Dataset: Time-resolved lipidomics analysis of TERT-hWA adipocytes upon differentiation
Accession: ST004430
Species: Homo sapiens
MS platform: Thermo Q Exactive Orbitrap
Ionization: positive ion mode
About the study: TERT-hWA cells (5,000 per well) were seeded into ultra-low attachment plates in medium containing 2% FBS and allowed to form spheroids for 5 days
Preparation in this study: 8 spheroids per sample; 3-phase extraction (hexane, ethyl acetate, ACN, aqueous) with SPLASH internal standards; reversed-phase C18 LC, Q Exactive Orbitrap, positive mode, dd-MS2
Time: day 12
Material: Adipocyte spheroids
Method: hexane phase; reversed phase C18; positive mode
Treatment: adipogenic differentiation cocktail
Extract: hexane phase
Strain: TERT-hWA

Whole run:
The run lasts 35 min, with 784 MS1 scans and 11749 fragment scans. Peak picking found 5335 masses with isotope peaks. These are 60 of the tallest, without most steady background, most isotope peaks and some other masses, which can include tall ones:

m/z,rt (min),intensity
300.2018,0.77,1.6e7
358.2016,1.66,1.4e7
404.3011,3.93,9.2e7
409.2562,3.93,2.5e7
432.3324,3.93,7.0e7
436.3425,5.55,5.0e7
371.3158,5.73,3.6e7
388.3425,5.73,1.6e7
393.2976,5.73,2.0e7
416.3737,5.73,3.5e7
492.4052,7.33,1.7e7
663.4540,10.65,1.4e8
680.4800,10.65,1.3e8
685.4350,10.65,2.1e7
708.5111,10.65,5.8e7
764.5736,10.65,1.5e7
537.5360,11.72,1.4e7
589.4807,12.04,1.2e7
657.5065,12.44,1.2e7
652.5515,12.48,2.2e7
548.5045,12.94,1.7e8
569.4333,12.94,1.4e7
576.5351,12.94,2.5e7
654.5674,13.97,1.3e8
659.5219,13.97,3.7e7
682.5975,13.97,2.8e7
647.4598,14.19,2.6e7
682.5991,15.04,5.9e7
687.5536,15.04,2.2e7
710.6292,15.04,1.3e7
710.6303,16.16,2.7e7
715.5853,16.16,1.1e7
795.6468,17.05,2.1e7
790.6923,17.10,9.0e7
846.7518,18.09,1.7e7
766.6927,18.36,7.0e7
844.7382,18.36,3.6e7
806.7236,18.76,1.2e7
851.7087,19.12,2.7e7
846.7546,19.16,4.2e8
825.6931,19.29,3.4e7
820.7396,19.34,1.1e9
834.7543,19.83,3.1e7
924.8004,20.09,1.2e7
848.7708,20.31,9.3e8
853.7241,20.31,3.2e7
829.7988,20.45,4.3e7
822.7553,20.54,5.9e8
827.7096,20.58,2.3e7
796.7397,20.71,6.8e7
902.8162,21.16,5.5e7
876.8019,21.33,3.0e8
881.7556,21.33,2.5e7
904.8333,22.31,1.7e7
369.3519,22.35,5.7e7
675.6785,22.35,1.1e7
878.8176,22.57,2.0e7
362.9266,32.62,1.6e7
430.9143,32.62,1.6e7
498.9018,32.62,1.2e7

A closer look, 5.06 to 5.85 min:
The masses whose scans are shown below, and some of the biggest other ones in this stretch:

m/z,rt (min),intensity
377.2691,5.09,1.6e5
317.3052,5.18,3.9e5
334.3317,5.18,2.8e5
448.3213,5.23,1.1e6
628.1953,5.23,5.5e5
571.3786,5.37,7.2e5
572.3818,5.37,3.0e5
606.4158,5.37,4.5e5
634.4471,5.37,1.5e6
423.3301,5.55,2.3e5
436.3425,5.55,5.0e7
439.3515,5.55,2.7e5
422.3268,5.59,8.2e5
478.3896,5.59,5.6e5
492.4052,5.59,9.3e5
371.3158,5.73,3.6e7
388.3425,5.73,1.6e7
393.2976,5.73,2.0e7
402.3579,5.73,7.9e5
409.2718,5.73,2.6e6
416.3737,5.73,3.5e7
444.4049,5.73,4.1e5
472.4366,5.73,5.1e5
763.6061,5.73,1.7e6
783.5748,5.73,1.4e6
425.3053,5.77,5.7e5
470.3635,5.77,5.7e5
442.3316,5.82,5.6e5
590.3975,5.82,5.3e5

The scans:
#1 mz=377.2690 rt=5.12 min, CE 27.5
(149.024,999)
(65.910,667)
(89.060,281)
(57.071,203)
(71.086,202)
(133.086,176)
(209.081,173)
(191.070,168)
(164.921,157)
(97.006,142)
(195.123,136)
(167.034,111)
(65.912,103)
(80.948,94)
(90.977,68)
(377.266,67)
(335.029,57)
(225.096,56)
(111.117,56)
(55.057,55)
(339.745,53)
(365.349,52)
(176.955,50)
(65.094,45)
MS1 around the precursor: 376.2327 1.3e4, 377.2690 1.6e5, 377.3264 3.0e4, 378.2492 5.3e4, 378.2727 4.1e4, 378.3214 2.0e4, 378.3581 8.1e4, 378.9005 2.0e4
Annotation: Likely formula C23H36O4 ([M+H]+, ion C23H37O4+). Confidence 0.93. Likely class: Benzene and substituted derivatives.
Candidates for C23H36O4 [M+H]+, with the chance of each:
  2-O-dodecyl 1-O-propyl benzene-1,2-dicarboxylate, CCCCCCCCCCCCOC(=O)c1ccccc1C(=O)OCCC, p=0.11
  CCCCCCCCCCCCOC(=O)c1ccc(C(=O)OCCC)cc1 (in silico), p=0.05
  something else, p=0.84

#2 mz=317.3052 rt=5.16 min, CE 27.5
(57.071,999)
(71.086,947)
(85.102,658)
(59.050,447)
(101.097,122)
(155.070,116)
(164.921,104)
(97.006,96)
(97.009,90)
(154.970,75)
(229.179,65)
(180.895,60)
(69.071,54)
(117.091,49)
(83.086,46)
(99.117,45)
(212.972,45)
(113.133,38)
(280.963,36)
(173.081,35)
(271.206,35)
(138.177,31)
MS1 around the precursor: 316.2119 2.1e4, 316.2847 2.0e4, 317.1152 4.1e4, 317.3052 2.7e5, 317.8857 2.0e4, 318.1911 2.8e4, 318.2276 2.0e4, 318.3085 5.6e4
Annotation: Likely formula C19H40O3 ([M+H]+, ion C19H41O3+). Confidence 0.98. Likely class: Organooxygen compounds.

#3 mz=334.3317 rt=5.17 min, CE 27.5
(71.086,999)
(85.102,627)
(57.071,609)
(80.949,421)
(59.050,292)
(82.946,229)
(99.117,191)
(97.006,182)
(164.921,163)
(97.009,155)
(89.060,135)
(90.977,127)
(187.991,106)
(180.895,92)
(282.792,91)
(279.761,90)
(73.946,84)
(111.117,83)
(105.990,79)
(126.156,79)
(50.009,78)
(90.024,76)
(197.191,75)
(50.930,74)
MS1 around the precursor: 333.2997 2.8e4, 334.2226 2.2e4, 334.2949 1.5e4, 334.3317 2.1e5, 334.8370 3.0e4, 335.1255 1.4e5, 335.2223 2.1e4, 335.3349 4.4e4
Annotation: Elutes with scan 2, and the two masses fit one molecule, C19H40O3, as [M+H]+ there and [M+NH4]+ here. So this ion is probably C19H44NO3+.

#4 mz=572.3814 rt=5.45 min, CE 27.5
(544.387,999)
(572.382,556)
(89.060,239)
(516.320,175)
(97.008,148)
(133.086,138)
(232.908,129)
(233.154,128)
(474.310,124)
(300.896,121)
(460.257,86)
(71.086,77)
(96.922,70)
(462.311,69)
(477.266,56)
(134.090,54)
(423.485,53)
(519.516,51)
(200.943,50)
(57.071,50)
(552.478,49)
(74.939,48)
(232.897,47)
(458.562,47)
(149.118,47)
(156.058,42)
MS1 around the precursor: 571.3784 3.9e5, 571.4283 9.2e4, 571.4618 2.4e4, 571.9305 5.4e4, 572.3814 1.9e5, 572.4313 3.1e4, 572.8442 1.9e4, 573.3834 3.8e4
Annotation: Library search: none. Formula: undetermined. Mass differences fit CO to 544.387, C4H8 to 516.320. Small ions: 89.060 C4H9O2+, 71.086 C5H11+. Commonly read as 89.060 (polyethylene glycol unit), though other structures fit.

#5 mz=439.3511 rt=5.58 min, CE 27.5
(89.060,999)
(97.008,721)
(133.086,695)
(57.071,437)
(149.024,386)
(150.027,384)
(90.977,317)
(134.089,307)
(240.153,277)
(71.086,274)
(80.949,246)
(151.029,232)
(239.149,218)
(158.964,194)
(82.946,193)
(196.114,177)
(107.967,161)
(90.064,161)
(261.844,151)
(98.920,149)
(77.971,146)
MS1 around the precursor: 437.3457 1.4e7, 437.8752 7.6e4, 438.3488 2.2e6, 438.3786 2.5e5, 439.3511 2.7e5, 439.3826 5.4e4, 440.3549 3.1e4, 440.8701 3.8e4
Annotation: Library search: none. Formula: undetermined. Small ions: 89.060 C4H9O2+, 71.086 C5H11+, 57.071 C4H9+. Commonly read as 89.060 (polyethylene glycol unit), though other structures fit.

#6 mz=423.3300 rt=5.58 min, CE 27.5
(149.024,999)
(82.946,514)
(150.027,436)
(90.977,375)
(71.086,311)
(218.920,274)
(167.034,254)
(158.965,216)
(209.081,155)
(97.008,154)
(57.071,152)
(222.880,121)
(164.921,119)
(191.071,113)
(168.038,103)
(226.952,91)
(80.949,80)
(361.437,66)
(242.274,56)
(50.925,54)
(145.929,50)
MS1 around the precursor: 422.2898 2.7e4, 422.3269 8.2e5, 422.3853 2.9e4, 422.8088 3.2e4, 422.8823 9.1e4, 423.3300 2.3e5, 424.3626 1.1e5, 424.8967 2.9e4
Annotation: Composition C25H44NO4+; not identified further. The selected precursor is its M+1 isotope peak.

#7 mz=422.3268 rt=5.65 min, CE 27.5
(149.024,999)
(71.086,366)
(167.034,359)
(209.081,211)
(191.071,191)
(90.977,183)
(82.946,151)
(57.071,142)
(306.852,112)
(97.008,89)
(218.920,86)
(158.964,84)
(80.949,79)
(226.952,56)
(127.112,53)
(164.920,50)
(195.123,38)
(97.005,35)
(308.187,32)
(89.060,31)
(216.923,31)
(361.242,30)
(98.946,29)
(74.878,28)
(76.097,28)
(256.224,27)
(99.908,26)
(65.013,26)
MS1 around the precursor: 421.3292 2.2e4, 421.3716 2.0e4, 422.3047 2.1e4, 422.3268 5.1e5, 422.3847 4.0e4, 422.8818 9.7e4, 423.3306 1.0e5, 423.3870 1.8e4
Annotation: Likely formula C25H40O4 ([M+NH4]+, ion C25H44NO4+). Confidence 0.96. Likely class: Benzene and substituted derivatives.
Candidates for C25H40O4 [M+NH4]+, with the chance of each:
  1-O-propyl 4-O-tetradecyl benzene-1,4-dicarboxylate, CCCCCCCCCCCCCCOC(=O)c1ccc(C(=O)OCCC)cc1, p=0.19
  something else, p=0.81

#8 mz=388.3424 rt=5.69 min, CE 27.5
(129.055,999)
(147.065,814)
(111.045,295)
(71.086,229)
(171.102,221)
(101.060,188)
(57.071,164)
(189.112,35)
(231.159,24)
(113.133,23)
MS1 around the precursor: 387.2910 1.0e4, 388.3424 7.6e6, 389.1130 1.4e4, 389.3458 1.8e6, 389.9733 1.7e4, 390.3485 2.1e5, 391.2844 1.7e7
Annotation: Composition C22H46NO4+; not identified further. Confidence 1.00. Likely class: Fatty Acyls.

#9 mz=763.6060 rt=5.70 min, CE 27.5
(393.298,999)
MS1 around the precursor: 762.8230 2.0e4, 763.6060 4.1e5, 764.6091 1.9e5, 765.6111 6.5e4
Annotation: Appears at about the same time as scan 8, and the two masses fit one molecule, C22H42O4, as [M+NH4]+ there and [2M+Na]+ here. That would make the ion C44H84NaO8+.

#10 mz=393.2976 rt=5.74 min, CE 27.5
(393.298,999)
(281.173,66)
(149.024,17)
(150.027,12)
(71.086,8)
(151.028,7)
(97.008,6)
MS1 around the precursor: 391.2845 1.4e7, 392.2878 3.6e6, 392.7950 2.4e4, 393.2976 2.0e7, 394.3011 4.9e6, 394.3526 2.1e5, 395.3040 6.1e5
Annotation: Appears at about the same time as scan 8, and the two masses fit one molecule, C22H42O4, as [M+NH4]+ there and [M+Na]+ here. Fragments: 281.173 C14H26NaO4+, 71.086 C5H11+. Level 2: Di(2-ethylhexyl) adipate | C22H42O4 | [M+Na]+ | CCCCC(CC)COC(=O)CCCCC(=O)OCC(CC)CCCC. Class: Lipids and lipid-like molecules > Fatty Acyls.

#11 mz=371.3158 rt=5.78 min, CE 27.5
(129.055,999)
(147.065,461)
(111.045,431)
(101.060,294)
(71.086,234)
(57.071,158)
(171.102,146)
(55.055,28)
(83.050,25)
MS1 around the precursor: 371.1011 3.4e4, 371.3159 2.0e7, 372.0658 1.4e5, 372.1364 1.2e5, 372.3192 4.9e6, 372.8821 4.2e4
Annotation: Comes out with scan 10, and the two masses fit one molecule, C22H42O4, as [M+Na]+ there and [M+H]+ here. [M+H]+, C22H42O4, CCCCC(CC)COC(=O)CCCCC(=O)OCC(CC)CCCC, Di(2-ethylhexyl) adipate [level 2] Stereochemistry is not determined. (Lipids and lipid-like molecules > Fatty Acyls)

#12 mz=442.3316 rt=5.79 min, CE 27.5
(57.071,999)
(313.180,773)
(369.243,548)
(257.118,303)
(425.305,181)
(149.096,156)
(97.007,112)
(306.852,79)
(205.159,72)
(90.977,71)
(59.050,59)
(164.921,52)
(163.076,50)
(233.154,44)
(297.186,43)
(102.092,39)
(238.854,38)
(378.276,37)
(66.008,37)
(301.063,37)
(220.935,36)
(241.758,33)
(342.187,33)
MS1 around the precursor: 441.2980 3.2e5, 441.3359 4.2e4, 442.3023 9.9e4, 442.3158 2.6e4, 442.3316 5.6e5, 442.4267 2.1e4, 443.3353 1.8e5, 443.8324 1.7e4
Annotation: Composition C28H44NO3+; not identified further. Confidence 0.98.

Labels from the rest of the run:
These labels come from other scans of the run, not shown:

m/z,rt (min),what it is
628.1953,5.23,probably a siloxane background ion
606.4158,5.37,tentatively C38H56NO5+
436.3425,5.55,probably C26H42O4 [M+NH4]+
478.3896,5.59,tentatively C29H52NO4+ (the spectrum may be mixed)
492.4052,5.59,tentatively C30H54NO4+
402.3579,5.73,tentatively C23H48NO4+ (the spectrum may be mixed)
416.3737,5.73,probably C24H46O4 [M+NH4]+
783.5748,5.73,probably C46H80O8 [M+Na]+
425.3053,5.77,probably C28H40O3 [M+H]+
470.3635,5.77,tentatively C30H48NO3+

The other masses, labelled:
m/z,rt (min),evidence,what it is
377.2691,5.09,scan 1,probably C23H36O4 [M+H]+
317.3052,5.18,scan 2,probably C19H40O3 [M+H]+
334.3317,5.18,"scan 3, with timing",probably [M+NH4]+ of the molecule that gives 317.3052 (C19H40O3)
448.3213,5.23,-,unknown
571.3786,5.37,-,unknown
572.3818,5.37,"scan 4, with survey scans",probably an isotope peak of 571.3786
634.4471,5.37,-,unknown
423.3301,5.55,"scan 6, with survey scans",probably an isotope peak of 422.3268
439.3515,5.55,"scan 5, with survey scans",probably an isotope peak of 436.3425
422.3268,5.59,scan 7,probably C25H40O4 [M+NH4]+
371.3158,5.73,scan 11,"putatively Di(2-ethylhexyl) adipate, C22H42O4 [M+H]+, usually a lab contaminant"
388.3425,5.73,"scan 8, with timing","probably [M+NH4]+ of the molecule that gives 371.3158 (putatively Di(2-ethylhexyl) adipate), usually a lab contaminant"
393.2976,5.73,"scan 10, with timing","probably [M+Na]+ of the molecule that gives 371.3158 (putatively Di(2-ethylhexyl) adipate), usually a lab contaminant"
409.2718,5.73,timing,"probably [M+K]+ of the molecule that gives 371.3158 (putatively Di(2-ethylhexyl) adipate), usually a lab contaminant"
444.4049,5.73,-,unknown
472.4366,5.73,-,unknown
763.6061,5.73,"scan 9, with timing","probably [2M+Na]+ of the molecule that gives 371.3158 (putatively Di(2-ethylhexyl) adipate), usually a lab contaminant"
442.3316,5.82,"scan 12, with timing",probably [M+NH4]+ of the molecule that gives 425.3053 (C28H40O3)
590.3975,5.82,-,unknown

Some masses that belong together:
- At 5.18 min, 2 masses probably come from one molecule, C19H40O3: 317.3052 [M+H]+ and 334.3317 [M+NH4]+.
- At 5.73 min, 5 masses probably come from one molecule, putatively Di(2-ethylhexyl) adipate (C22H42O4), usually a lab contaminant: 371.3158 [M+H]+, 393.2976 [M+Na]+, 388.3425 [M+NH4]+, 409.2718 [M+K]+ and 763.6061 [2M+Na]+.
- At 5.77 min, 2 masses probably come from one molecule, C28H40O3: 425.3053 [M+H]+ and 442.3316 [M+NH4]+.